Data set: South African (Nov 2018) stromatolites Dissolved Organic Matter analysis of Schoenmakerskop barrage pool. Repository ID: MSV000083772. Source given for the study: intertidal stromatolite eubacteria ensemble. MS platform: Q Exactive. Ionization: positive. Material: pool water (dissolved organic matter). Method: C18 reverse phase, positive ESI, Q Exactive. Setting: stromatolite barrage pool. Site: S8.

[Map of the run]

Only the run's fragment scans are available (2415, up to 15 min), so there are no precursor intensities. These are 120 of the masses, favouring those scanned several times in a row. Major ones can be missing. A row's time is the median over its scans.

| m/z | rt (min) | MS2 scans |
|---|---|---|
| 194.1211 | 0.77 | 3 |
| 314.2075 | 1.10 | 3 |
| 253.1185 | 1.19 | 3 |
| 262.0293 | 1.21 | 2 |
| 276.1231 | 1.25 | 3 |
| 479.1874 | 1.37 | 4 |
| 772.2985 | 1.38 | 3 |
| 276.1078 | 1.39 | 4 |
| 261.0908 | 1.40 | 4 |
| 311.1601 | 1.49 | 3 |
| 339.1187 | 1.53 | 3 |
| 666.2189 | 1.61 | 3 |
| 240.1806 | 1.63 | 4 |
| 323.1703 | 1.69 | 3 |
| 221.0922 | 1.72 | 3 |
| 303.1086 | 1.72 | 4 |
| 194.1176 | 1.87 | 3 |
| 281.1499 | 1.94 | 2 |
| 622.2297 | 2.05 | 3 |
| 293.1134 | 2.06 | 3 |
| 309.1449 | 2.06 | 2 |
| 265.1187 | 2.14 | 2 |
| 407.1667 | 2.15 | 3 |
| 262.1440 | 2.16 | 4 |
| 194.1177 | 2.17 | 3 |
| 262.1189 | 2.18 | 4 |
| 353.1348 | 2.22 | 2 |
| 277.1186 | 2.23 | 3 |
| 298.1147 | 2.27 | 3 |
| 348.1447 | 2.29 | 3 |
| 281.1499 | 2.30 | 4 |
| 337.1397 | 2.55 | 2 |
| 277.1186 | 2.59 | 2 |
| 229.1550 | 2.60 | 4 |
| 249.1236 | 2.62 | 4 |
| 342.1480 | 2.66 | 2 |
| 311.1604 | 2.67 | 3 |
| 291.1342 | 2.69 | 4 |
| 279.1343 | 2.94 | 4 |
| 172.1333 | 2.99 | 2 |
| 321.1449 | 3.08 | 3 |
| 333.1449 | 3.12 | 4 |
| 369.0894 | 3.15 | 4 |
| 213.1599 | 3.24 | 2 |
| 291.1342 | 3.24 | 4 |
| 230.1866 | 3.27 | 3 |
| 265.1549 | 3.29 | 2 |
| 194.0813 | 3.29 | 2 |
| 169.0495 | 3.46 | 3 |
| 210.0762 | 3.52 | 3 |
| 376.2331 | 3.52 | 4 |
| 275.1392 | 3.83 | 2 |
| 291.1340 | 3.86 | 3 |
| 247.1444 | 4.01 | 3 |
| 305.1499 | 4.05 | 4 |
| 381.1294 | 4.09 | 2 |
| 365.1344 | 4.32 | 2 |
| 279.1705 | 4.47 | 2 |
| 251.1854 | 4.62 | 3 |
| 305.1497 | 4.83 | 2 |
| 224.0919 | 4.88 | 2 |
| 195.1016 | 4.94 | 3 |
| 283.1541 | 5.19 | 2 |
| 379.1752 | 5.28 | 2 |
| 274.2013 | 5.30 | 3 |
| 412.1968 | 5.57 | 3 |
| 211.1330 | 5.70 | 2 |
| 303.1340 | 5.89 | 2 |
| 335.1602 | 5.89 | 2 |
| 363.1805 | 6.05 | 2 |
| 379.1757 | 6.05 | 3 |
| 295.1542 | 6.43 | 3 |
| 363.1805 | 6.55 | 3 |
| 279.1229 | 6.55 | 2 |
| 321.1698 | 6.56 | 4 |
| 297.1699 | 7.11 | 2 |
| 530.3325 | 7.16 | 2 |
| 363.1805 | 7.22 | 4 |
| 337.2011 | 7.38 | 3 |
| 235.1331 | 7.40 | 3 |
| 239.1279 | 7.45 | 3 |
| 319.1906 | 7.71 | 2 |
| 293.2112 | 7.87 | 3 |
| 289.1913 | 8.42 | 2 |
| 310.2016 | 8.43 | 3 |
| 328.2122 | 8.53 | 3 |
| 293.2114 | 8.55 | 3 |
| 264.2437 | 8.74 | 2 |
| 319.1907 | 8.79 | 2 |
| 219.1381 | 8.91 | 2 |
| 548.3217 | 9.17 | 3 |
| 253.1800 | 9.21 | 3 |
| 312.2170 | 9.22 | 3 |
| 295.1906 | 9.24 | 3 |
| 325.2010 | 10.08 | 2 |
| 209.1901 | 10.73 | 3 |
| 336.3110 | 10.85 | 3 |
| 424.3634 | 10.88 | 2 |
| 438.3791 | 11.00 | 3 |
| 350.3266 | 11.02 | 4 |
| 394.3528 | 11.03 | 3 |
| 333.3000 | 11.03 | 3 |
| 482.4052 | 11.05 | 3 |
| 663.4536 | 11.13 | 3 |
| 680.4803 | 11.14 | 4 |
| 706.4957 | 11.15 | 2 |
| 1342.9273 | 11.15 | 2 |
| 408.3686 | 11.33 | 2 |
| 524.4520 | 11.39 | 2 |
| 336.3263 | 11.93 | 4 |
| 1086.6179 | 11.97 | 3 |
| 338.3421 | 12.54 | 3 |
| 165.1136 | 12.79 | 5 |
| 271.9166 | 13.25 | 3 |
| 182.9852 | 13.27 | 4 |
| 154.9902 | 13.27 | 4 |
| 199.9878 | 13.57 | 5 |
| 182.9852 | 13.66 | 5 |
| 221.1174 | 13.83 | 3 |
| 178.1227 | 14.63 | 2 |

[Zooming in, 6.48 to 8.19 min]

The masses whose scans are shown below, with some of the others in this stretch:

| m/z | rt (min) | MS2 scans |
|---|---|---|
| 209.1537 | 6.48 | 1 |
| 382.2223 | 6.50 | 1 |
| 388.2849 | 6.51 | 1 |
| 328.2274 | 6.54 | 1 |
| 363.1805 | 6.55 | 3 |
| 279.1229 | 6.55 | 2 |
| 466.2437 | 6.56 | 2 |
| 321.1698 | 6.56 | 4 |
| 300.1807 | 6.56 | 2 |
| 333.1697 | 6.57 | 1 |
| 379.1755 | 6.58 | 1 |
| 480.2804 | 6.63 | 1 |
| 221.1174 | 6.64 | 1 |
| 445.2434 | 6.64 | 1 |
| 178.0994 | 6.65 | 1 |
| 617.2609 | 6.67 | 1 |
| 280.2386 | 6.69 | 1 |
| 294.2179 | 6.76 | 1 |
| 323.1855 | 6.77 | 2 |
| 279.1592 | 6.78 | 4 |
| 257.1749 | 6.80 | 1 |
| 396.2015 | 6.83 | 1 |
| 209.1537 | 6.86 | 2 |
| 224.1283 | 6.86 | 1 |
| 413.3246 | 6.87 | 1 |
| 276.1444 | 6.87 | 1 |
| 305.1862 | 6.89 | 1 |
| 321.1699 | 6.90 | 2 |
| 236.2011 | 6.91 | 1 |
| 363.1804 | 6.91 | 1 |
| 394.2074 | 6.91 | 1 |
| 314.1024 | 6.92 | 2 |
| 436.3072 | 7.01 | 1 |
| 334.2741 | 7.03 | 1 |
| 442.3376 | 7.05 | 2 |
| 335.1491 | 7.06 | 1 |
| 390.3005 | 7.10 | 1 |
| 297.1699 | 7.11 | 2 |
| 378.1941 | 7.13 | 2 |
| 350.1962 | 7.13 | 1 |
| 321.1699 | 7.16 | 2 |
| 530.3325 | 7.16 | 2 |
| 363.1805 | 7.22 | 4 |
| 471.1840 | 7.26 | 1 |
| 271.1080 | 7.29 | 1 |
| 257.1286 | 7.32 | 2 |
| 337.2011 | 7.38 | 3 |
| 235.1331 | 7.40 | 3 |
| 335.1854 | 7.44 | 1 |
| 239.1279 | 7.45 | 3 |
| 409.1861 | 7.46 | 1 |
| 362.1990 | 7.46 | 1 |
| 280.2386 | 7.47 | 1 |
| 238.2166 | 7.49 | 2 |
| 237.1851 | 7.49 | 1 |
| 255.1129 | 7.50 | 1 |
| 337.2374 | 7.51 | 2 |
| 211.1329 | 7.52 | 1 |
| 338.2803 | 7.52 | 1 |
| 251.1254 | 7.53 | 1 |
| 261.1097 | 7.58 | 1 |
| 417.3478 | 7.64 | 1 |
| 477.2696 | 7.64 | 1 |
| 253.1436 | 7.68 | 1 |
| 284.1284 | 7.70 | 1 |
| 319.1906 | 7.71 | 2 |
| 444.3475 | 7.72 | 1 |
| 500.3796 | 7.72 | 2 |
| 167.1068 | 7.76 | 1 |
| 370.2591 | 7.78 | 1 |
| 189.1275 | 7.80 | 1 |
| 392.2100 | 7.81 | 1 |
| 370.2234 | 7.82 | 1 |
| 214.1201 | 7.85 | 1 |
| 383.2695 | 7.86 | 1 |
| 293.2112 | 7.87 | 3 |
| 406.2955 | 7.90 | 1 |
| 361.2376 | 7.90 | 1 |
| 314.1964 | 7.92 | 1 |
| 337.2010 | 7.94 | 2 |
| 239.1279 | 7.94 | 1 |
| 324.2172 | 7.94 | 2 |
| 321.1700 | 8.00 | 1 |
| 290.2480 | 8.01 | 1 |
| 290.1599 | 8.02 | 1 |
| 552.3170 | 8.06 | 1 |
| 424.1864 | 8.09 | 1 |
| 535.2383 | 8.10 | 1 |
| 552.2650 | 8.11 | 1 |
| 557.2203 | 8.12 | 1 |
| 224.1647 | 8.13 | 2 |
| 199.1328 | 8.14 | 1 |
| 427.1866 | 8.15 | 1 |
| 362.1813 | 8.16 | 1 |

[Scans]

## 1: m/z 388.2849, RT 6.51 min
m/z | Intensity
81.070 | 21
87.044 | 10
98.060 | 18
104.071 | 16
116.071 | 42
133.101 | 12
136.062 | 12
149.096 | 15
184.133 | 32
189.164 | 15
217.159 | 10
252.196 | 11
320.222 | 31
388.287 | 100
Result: Ion formula probably C24H38NO3+.
Assigned peaks: 81.070: C6H9+ | 87.044: C4H7O2+ | 98.060: C5H8NO+ | 104.071: C4H10NO2+ | 116.071: C5H10NO2+ | 149.096: C10H13O+ | 184.133: C10H18NO2+ | 189.164: C14H21+ | 217.159: C15H21O+ | 252.196: C15H26NO2+ | 320.222: C19H30NO3+ | 388.287: C24H38NO3+ precursor

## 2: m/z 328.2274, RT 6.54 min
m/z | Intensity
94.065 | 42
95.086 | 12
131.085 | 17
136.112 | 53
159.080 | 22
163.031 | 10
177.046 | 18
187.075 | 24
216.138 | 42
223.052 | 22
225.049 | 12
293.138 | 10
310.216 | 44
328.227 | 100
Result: Likely formula C21H29NO2 ([M+H]+, ion C21H30NO2+).
Assigned peaks: 94.065: C6H8N+ | 95.086: C7H11+ | 131.085: C10H11+ | 136.112: C9H14N+ | 159.080: C11H11O+ | 187.075: C12H11O2+ | 216.138: C14H18NO+ | 310.216: C21H28NO+ | 328.227: C21H30NO2+ precursor

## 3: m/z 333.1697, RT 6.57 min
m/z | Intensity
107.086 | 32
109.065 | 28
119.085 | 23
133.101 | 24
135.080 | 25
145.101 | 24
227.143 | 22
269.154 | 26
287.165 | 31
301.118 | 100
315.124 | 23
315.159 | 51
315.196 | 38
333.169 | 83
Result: The ion is C19H25O5+.
Assigned peaks: 107.086: C8H11+ | 109.065: C7H9O+ | 119.085: C9H11+ | 135.080: C9H11O+ | 145.101: C11H13+ | 227.143: C16H19O+ | 269.154: C18H21O2+ | 287.165: C18H23O3+ | 315.159: C19H23O4+ | 333.169: C19H25O5+ precursor

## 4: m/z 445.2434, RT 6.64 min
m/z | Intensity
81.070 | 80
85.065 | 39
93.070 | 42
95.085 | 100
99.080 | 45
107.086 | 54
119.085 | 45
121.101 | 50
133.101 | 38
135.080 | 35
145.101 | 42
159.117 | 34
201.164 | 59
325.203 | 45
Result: The ion is C22H37O9+. May be an in-source fragment.
Assigned peaks: 81.070: C6H9+ | 85.065: C5H9O+ | 93.070: C7H9+ | 95.085: C7H11+ | 99.080: C6H11O+ | 107.086: C8H11+ | 119.085: C9H11+ | 135.080: C9H11O+ | 145.101: C11H13+ | 159.117: C12H15+ | 201.164: C15H21+

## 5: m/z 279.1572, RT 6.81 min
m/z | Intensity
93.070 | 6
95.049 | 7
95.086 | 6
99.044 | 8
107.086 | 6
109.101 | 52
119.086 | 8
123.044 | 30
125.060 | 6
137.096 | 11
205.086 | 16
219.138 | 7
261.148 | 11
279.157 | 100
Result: The ion is C14H24NaO4+. This ion alone may not settle the call.
Assigned peaks: 93.070: C7H9+ | 95.049: C6H7O+ | 95.086: C7H11+ | 99.044: C5H7O2+ | 107.086: C8H11+ | 109.101: C8H13+ | 119.086: C9H11+ | 123.044: C7H7O2+ | 125.060: C7H9O2+ | 137.096: C9H13O+ | 219.138: C14H19O2+ | 279.157: C14H24NaO4+ precursor

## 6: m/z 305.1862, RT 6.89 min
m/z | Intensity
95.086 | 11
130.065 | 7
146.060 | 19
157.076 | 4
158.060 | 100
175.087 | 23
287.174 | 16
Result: Likely formula C17H24N2O3 ([M+H]+, ion C17H25N2O3+).
Assigned peaks: 95.086: C7H11+ | 130.065: C9H8N+ | 146.060: C9H8NO+ | 157.076: C10H9N2+ | 158.060: C10H8NO+ | 175.087: C10H11N2O+ | 287.174: C17H23N2O2+

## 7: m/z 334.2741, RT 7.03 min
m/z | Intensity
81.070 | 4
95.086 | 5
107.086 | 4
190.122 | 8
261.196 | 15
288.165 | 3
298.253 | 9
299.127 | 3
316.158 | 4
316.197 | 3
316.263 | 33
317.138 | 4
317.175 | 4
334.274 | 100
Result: The ion is C21H36NO2+.
Assigned peaks: 81.070: C6H9+ | 95.086: C7H11+ | 107.086: C8H11+ | 190.122: C12H16NO+ | 298.253: C21H32N+ | 316.263: C21H34NO+ | 334.274: C21H36NO2+ precursor

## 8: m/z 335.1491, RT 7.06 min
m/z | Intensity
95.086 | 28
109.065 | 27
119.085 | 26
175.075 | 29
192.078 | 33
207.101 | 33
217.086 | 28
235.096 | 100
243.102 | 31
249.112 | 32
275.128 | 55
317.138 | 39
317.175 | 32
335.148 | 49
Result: The ion is C18H23O6+.
Assigned peaks: 95.086: C7H11+ | 109.065: C7H9O+ | 119.085: C9H11+ | 175.075: C11H11O2+ | 192.078: C11H12O3+• | 207.101: C12H15O3+ | 217.086: C13H13O3+ | 235.096: C13H15O4+ | 243.102: C15H15O3+ | 249.112: C14H17O4+ | 275.128: C16H19O4+ | 317.138: C18H21O5+ | 335.148: C18H23O6+ precursor

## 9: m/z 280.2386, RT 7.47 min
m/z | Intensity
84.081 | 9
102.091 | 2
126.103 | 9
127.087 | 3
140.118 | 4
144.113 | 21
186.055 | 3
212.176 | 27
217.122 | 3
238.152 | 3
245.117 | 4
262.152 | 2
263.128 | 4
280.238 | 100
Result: Likely formula C16H29N3O ([M+H]+, ion C16H30N3O+). This scan alone may not settle the call.
Assigned peaks: 84.081: C5H10N+ | 102.091: C5H12NO+ | 126.103: C6H12N3+ | 127.087: C6H11N2O+ | 140.118: C7H14N3+ | 144.113: C6H14N3O+ | 212.176: C11H22N3O+ | 280.238: C16H30N3O+ precursor

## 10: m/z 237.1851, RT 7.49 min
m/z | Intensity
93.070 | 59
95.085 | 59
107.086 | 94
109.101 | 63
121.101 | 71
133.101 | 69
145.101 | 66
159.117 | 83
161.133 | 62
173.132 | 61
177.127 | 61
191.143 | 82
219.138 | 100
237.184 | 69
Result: Likely formula C15H24O2 ([M+H]+, ion C15H25O2+).
Assigned peaks: 93.070: C7H9+ | 95.085: C7H11+ | 107.086: C8H11+ | 109.101: C8H13+ | 159.117: C12H15+ | 161.133: C12H17+ | 173.132: C13H17+ | 177.127: C12H17O+ | 191.143: C13H19O+ | 237.184: C15H25O2+ precursor

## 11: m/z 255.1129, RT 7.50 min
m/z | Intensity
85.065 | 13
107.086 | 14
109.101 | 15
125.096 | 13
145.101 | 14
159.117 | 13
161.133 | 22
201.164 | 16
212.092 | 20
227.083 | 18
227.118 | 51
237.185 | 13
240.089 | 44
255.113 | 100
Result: Likely formula C15H14N2O2 ([M+H]+, ion C15H15N2O2+).
Assigned peaks: 85.065: C5H9O+ | 107.086: C8H11+ | 145.101: C11H13+ | 159.117: C12H15+ | 227.118: C14H15N2O+ | 240.089: C14H12N2O2+• | 255.113: C15H15N2O2+ precursor

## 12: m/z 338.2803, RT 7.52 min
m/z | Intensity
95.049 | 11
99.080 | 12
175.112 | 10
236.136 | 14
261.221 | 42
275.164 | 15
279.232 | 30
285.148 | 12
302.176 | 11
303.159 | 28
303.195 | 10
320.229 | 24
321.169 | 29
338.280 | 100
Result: By mass alone: 99.080 C6H11O+, 95.049 C6H7O+. No formula scored well. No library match.

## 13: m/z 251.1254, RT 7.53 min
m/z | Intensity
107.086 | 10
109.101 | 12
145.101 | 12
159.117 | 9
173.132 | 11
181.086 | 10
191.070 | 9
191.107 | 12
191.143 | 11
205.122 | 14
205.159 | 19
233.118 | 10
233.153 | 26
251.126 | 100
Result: Likely formula C12H20O4 ([M+Na]+, ion C12H20NaO4+).
Assigned peaks: 107.086: C8H11+ | 109.101: C8H13+ | 145.101: C11H13+ | 159.117: C12H15+ | 181.086: C10H13O3+ | 191.107: C12H15O2+ | 251.126: C12H20NaO4+ precursor

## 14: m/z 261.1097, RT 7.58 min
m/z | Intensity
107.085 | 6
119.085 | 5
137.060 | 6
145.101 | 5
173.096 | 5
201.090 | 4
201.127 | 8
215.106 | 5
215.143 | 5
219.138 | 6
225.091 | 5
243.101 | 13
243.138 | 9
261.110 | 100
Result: Likely formula C13H18O4 ([M+Na]+, ion C13H18NaO4+). This scan alone may not settle the call.
Assigned peaks: 107.085: C8H11+ | 119.085: C9H11+ | 137.060: C8H9O2+ | 145.101: C11H13+ | 173.096: C12H13O+ | 201.090: C13H13O2+ | 261.110: C13H18NaO4+ precursor

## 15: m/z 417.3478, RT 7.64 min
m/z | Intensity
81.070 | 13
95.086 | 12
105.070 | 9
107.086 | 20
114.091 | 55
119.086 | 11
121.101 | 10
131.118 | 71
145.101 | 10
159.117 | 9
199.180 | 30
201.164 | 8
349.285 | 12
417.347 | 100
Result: Ion formula probably C26H45N2O2+.
Assigned peaks: 81.070: C6H9+ | 95.086: C7H11+ | 105.070: C8H9+ | 107.086: C8H11+ | 114.091: C6H12NO+ | 119.086: C9H11+ | 131.118: C6H15N2O+ | 145.101: C11H13+ | 159.117: C12H15+ | 199.180: C11H23N2O+ | 201.164: C15H21+ | 349.285: C21H37N2O2+ | 417.347: C26H45N2O2+ precursor

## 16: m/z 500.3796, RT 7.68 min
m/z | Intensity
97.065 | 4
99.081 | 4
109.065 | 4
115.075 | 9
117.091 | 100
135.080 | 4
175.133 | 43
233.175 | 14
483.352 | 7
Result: Likely PPG (8), CC(O)COC(C)COC(C)COC(C)COC(C)COC(C)COC(C)COC(C)CO (C24H50O9, [M+NH4]+). Class: Organooxygen compounds.
Possible structures for C24H50O9 [M+NH4]+ (probability): 0.74 PPG (8), CC(O)COC(C)COC(C)COC(C)COC(C)COC(C)COC(C)COC(C)CO | 0.05 OCCCOCCCOCCCOCCCOCCCOCCCOCCCOCCCO | 0.04 CC(O)COC(C)COC(C)COC(C)COCC(C)OCC(C)OCC(C)OCC(C)O | 0.17 not listed
Assigned peaks: 97.065: C6H9O+ | 99.081: C6H11O+ | 109.065: C7H9O+ | 115.075: C6H11O2+ | 117.091: C6H13O2+ | 135.080: C9H11O+ | 175.133: C9H19O3+ | 233.175: C12H25O4+ | 483.352: C24H51O9+

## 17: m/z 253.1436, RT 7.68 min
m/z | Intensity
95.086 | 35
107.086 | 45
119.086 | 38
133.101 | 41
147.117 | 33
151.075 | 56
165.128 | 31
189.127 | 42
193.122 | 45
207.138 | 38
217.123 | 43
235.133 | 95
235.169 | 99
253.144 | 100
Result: Likely formula C14H20O4 ([M+H]+, ion C14H21O4+).
Assigned peaks: 95.086: C7H11+ | 107.086: C8H11+ | 119.086: C9H11+ | 147.117: C11H15+ | 151.075: C9H11O2+ | 165.128: C11H17O+ | 189.127: C13H17O+ | 193.122: C12H17O2+ | 207.138: C13H19O2+ | 217.123: C14H17O2+ | 235.133: C14H19O3+ | 253.144: C14H21O4+ precursor

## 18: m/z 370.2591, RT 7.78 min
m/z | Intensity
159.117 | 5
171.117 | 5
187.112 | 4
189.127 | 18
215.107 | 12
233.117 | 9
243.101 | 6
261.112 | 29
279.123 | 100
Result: Likely formula C20H32O5 ([M+NH4]+, ion C20H36NO5+). Much of the strong signal is not assigned to this ion.

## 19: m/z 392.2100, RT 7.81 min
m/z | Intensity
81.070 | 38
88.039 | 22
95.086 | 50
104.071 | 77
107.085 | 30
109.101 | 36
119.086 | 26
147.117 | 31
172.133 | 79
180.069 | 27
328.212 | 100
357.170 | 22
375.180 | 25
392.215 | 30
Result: Likely formula C18H33NO6S ([M+H]+, ion C18H34NO6S+). This scan alone may not settle the call.
Assigned peaks: 81.070: C6H9+ | 88.039: C3H6NO2+ | 95.086: C7H11+ | 104.071: C4H10NO2+ | 107.085: C8H11+ | 109.101: C8H13+ | 119.086: C9H11+ | 147.117: C11H15+ | 172.133: C9H18NO2+ | 180.069: C6H14NO3S+ | 328.212: C17H30NO5+

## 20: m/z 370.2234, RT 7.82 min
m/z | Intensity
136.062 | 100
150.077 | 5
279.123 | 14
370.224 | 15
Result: Ion formula probably C19H32NO6+. This ion alone may not settle the call.

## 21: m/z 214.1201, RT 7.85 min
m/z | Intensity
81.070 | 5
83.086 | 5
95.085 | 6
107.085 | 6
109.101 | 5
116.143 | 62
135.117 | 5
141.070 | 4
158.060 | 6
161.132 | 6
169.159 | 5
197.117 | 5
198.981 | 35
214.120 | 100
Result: The ion is C12H17NNaO+. This ion alone may not settle the call.

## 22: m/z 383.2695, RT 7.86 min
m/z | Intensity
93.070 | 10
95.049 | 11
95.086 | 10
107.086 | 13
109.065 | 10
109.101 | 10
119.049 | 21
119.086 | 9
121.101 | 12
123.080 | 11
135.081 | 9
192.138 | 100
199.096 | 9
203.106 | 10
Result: The ion is C24H35N2O2+. Class: Benzene and substituted derivatives.
Assigned peaks: 93.070: C7H9+ | 95.049: C6H7O+ | 95.086: C7H11+ | 107.086: C8H11+ | 109.065: C7H9O+ | 109.101: C8H13+ | 119.049: C8H7O+ | 119.086: C9H11+ | 123.080: C8H11O+ | 135.081: C9H11O+ | 192.138: C12H18NO+

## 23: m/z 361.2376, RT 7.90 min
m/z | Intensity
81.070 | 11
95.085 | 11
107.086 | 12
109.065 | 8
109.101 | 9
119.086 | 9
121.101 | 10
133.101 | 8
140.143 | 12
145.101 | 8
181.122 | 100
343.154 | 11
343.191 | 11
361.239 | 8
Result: The ion is C22H33O4+.
Assigned peaks: 81.070: C6H9+ | 95.085: C7H11+ | 107.086: C8H11+ | 109.065: C7H9O+ | 109.101: C8H13+ | 119.086: C9H11+ | 145.101: C11H13+ | 181.122: C11H17O2+ | 361.239: C22H33O4+ precursor

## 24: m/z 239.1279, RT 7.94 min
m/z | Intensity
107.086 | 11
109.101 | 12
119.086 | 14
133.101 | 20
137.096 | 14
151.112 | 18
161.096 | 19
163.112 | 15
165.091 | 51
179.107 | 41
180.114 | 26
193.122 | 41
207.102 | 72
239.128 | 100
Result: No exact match. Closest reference: Methyl jasmonate, CCC=CCC1C(=O)CCC1CC(=O)OC ([M+H]+ 225.1485), shifted by +13.9793 (+O -H2). Formula C13H18O4, [M+H]+. The link is tentative.
Assigned peaks: 107.086: C8H11+ | 109.101: C8H13+ | 119.086: C9H11+ | 137.096: C9H13O+ | 151.112: C10H15O+ | 161.096: C11H13O+ | 163.112: C11H15O+ | 165.091: C10H13O2+ | 179.107: C11H15O2+ | 193.122: C12H17O2+ | 207.102: C12H15O3+ | 239.128: C13H19O4+ precursor

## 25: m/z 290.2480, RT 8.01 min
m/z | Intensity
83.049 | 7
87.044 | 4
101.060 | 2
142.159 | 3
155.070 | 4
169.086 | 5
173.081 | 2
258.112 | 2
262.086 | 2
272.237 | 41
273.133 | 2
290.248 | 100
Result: [M+H]+ of C19H31NO; a weak lead is Preubetain B, CCCCCCCC1CC(O)C(Cc2ccccc2)N1C or something close to it.
Possible structures for C19H31NO [M+H]+ (probability): 0.37 Preubetain B, CCCCCCCC1CC(O)C(Cc2ccccc2)N1C | 0.63 not listed
Assigned peaks: 83.049: C5H7O+ | 142.159: C9H20N+ | 272.237: C19H30N+ | 290.248: C19H32NO+ precursor

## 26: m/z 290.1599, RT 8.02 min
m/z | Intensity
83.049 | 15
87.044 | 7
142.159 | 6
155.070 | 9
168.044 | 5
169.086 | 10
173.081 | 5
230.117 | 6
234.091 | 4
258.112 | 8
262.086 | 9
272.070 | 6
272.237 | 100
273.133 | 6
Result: Ion formula probably C13H24NO6+. This spectrum alone may not be enough to confirm it.

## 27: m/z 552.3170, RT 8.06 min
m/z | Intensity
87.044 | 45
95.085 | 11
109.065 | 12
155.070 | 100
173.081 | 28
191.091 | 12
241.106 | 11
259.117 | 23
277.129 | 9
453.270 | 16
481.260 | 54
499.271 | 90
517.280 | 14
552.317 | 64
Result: Likely formula C29H42O9 ([M+NH4]+, ion C29H46NO9+).
Possible structures for C29H42O9 [M+NH4]+ (probability): 0.10 Micrandilactone C, CC1=CC(C(O)C(C)C2CC(O)C3(O)C4CCC5C(C)(C)OC6CC(=O)OC65CC4(O)CCC23C)OC1=O | 0.90 not listed
Assigned peaks: 87.044: C4H7O2+ | 95.085: C7H11+ | 109.065: C7H9O+ | 155.070: C8H11O3+ | 173.081: C8H13O4+ | 191.091: C8H15O5+ | 259.117: C12H19O6+ | 277.129: C12H21O7+ | 517.280: C29H41O8+ | 552.317: C29H46NO9+ precursor

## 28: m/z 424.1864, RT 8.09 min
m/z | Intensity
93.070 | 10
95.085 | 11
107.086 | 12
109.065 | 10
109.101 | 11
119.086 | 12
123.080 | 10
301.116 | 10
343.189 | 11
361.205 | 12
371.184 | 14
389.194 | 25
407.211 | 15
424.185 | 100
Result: By mass alone: 123.080 C8H11O+, 119.086 C9H11+, 109.101 C8H13+, 109.065 C7H9O+, 107.086 C8H11+, 95.085 C7H11+, 93.070 C7H9+. No formula scored well. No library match.

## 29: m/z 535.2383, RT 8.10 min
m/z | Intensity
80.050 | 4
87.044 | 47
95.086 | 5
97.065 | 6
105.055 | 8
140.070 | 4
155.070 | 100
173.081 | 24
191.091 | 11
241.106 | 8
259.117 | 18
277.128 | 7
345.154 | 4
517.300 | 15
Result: Likely CC(O)CC(=O)OC(C)CC(=O)OC(C)CC(=O)OC(C)CC(=O)OC(C)CC(=O)OC(C)CC(=O)O (C24H38O13, [M+H]+). Class: Carboxylic acids and derivatives.
Possible structures for C24H38O13 [M+H]+ (probability): 0.72 CC(O)CC(=O)OC(C)CC(=O)OC(C)CC(=O)OC(C)CC(=O)OC(C)CC(=O)OC(C)CC(=O)O | 0.28 not listed
Assigned peaks: 87.044: C4H7O2+ | 95.086: C7H11+ | 97.065: C6H9O+ | 105.055: C4H9O3+ | 155.070: C8H11O3+ | 173.081: C8H13O4+ | 191.091: C8H15O5+ | 241.106: C12H17O5+ | 259.117: C12H19O6+ | 277.128: C12H21O7+ | 345.154: C16H25O8+

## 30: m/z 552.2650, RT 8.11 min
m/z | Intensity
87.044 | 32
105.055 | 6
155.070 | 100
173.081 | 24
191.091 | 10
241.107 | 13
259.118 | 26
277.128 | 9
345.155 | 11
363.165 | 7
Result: Comes out with scan 29, and the two masses fit one molecule, C24H38O13, as [M+H]+ there and [M+NH4]+ here. Likely CC(O)CC(=O)OC(C)CC(=O)OC(C)CC(=O)OC(C)CC(=O)OC(C)CC(=O)OC(C)CC(=O)O (C24H38O13, [M+NH4]+).
Possible structures for C24H38O13 [M+NH4]+ (probability): 0.76 CC(O)CC(=O)OC(C)CC(=O)OC(C)CC(=O)OC(C)CC(=O)OC(C)CC(=O)OC(C)CC(=O)O | 0.24 not listed
Assigned peaks: 87.044: C4H7O2+ | 105.055: C4H9O3+ | 155.070: C8H11O3+ | 173.081: C8H13O4+ | 191.091: C8H15O5+ | 241.107: C12H17O5+ | 259.118: C12H19O6+ | 277.128: C12H21O7+ | 345.155: C16H25O8+ | 363.165: C16H27O9+

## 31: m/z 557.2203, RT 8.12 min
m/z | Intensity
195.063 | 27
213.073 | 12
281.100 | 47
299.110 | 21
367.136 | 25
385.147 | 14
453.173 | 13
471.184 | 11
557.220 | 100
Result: Appears at about the same time as scan 29, and the two masses fit one molecule, C24H38O13, as [M+H]+ there and [M+Na]+ here. Likely CC(O)CC(=O)OC(C)CC(=O)OC(C)CC(=O)OC(C)CC(=O)OC(C)CC(=O)OC(C)CC(=O)O (C24H38O13, [M+Na]+). Class: Carboxylic acids and derivatives.
Possible structures for C24H38O13 [M+Na]+ (probability): 0.79 CC(O)CC(=O)OC(C)CC(=O)OC(C)CC(=O)OC(C)CC(=O)OC(C)CC(=O)OC(C)CC(=O)O | 0.21 not listed
Assigned peaks: 195.063: C8H12NaO4+ | 213.073: C8H14NaO5+ | 281.100: C12H18NaO6+ | 299.110: C12H20NaO7+ | 367.136: C16H24NaO8+ | 385.147: C16H26NaO9+ | 453.173: C20H30NaO10+ | 471.184: C20H32NaO11+ | 557.220: C24H38NaO13+ precursor

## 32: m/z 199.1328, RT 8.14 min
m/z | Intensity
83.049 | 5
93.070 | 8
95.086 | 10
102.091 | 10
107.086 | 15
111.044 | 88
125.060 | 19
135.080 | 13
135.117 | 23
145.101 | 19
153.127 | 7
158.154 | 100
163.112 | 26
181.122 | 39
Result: Likely formula C11H18O3 ([M+H]+, ion C11H19O3+).
Assigned peaks: 83.049: C5H7O+ | 93.070: C7H9+ | 95.086: C7H11+ | 107.086: C8H11+ | 111.044: C6H7O2+ | 125.060: C7H9O2+ | 135.080: C9H11O+ | 135.117: C10H15+ | 145.101: C11H13+ | 153.127: C10H17O+ | 163.112: C11H15O+ | 181.122: C11H17O2+

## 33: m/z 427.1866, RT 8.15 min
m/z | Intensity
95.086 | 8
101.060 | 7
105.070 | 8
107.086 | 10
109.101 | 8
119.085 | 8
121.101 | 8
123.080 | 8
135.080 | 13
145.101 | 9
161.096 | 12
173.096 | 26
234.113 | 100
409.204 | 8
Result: Likely formula C23H26N2O6 ([M+H]+, ion C23H27N2O6+). This scan alone may not settle the call.
Possible structures for C23H26N2O6 [M+H]+ (probability): 0.37 CC(C)(c1ccc(OCC2CNC(=O)O2)cc1)c1ccc(OCC2CNC(=O)O2)cc1 | 0.63 not listed
Assigned peaks: 95.086: C7H11+ | 101.060: C5H9O2+ | 105.070: C8H9+ | 107.086: C8H11+ | 109.101: C8H13+ | 119.085: C9H11+ | 123.080: C8H11O+ | 135.080: C9H11O+ | 145.101: C11H13+ | 161.096: C11H13O+ | 173.096: C12H13O+ | 234.113: C13H16NO3+

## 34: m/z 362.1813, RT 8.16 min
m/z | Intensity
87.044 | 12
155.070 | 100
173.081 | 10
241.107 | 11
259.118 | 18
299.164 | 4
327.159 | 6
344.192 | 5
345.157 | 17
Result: Tentatively CC1CC(=O)OC(C)CC(=O)OC(C)CC(=O)OC(C)CC(=O)O1 (C16H24O8, [M+NH4]+).
Possible structures for C16H24O8 [M+NH4]+ (probability): 0.52 CC1CC(=O)OC(C)CC(=O)OC(C)CC(=O)OC(C)CC(=O)O1 | 0.48 not listed
Assigned peaks: 87.044: C4H7O2+ | 155.070: C8H11O3+ | 173.081: C8H13O4+ | 241.107: C12H17O5+ | 259.118: C12H19O6+

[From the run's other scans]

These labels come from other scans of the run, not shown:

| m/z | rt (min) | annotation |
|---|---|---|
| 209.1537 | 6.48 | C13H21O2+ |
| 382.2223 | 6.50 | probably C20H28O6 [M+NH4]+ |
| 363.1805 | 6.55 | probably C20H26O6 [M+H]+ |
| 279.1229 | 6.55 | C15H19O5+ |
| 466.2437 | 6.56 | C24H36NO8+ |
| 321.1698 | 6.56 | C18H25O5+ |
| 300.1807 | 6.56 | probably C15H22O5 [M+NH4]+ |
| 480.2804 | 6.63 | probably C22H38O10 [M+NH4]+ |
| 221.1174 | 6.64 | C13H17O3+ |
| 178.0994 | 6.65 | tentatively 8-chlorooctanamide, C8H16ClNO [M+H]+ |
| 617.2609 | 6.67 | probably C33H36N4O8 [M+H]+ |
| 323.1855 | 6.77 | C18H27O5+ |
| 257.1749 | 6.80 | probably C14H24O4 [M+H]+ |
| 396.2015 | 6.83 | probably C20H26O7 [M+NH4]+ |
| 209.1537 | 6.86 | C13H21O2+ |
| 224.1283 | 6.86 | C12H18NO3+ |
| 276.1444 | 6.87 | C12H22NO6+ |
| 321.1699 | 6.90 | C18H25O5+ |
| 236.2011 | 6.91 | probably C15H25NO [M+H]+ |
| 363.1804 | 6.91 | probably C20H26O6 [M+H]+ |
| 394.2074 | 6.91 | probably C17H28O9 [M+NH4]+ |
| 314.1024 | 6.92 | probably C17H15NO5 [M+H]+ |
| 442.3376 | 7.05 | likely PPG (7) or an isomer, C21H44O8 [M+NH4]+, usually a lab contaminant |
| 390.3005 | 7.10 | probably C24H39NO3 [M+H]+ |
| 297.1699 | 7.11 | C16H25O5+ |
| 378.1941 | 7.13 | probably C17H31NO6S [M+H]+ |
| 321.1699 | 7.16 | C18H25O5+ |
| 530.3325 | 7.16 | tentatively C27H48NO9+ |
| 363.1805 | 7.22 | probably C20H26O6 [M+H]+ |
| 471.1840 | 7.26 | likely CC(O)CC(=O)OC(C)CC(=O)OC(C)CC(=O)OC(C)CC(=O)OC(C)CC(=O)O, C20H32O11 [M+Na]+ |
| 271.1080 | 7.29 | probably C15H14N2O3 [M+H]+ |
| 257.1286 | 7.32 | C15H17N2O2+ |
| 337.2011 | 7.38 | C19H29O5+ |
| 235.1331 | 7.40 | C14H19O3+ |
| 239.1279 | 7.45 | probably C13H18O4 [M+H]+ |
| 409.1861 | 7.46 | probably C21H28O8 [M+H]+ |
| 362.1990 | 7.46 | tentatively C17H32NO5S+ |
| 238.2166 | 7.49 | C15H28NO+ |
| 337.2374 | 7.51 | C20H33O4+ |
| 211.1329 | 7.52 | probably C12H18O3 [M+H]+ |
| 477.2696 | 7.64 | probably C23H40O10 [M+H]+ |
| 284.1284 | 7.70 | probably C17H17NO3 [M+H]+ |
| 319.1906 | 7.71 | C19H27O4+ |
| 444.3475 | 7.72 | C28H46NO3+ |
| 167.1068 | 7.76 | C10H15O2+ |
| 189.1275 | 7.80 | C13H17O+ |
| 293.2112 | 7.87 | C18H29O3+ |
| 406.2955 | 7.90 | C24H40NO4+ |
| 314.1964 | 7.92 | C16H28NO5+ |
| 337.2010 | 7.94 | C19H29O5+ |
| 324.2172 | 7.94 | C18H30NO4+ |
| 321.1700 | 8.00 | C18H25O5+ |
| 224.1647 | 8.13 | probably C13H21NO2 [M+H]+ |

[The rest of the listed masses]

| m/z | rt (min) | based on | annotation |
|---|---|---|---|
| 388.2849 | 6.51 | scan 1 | tentatively C24H38NO3+ |
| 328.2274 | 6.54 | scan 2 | probably C21H29NO2 [M+H]+ |
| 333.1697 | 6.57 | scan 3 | C19H25O5+ |
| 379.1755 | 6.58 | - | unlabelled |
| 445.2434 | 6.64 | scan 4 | C22H37O9+ |
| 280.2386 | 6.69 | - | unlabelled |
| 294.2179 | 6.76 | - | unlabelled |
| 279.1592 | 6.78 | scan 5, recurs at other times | probably C14H24NaO4+ (perhaps background, or a peak's tail) |
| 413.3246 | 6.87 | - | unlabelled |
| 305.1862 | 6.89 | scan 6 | probably C17H24N2O3 [M+H]+ |
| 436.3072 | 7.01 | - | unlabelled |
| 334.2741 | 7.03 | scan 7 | C21H36NO2+ |
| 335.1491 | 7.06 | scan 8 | C18H23O6+ |
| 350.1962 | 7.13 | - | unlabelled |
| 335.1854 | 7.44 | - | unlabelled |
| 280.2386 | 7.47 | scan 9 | probably C16H29N3O [M+H]+ |
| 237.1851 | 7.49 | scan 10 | probably C15H24O2 [M+H]+ |
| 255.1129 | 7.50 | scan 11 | probably C15H14N2O2 [M+H]+ |
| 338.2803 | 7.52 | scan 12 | unlabelled |
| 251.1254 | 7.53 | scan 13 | probably C12H20O4 [M+Na]+ |
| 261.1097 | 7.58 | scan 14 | probably C13H18O4 [M+Na]+ |
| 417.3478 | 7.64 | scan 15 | tentatively C26H45N2O2+ |
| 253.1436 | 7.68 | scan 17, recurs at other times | probably C14H20O4 [M+H]+ (perhaps background, or a peak's tail) |
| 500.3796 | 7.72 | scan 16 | likely PPG (8), C24H50O9 [M+NH4]+, usually a lab contaminant |
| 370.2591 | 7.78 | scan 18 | probably C20H32O5 [M+NH4]+ (the spectrum may be mixed) |
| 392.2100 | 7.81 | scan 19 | probably C18H33NO6S [M+H]+ |
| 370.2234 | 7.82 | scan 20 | tentatively C19H32NO6+ |
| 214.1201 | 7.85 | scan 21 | probably C12H17NNaO+ |
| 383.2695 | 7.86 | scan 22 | C24H35N2O2+ |
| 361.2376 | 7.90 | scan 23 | C22H33O4+ |
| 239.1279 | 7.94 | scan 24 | probably C13H18O4 [M+H]+ |
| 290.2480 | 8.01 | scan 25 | tentatively Preubetain B or an isomer, C19H31NO [M+H]+ |
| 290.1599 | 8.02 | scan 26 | tentatively C13H24NO6+ |
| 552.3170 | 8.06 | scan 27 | probably C29H42O9 [M+NH4]+ |
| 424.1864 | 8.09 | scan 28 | unlabelled |
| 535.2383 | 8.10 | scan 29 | likely CC(O)CC(=O)OC(C)CC(=O)OC(C)CC(=O)OC(C)CC(=O)OC(C)CC(=O)OC(C)CC(=O)O, C24H38O13 [M+H]+, usually a lab contaminant |
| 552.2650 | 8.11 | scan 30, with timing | probably [M+NH4]+ of the molecule that gives 535.2383 (C24H38O13), usually a lab contaminant |
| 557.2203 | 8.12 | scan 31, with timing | probably [M+Na]+ of the molecule that gives 535.2383 (C24H38O13), usually a lab contaminant |
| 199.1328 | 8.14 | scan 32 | probably C11H18O3 [M+H]+ |
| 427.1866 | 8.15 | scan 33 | probably C23H26N2O6 [M+H]+ |
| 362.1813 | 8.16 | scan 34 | tentatively CC1CC(=O)OC(C)CC(=O)OC(C)CC(=O)OC(C)CC(=O)O1, C16H24O8 [M+NH4]+ |

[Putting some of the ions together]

- At 8.10 min, 3 masses probably come from one molecule, likely CC(O)CC(=O)OC(C)CC(=O)OC(C)CC(=O)OC(C)CC(=O)OC(C)CC(=O)OC(C)CC(=O)O (C24H38O13), usually a lab contaminant: 535.2383 [M+H]+, 557.2203 [M+Na]+ and 552.2650 [M+NH4]+.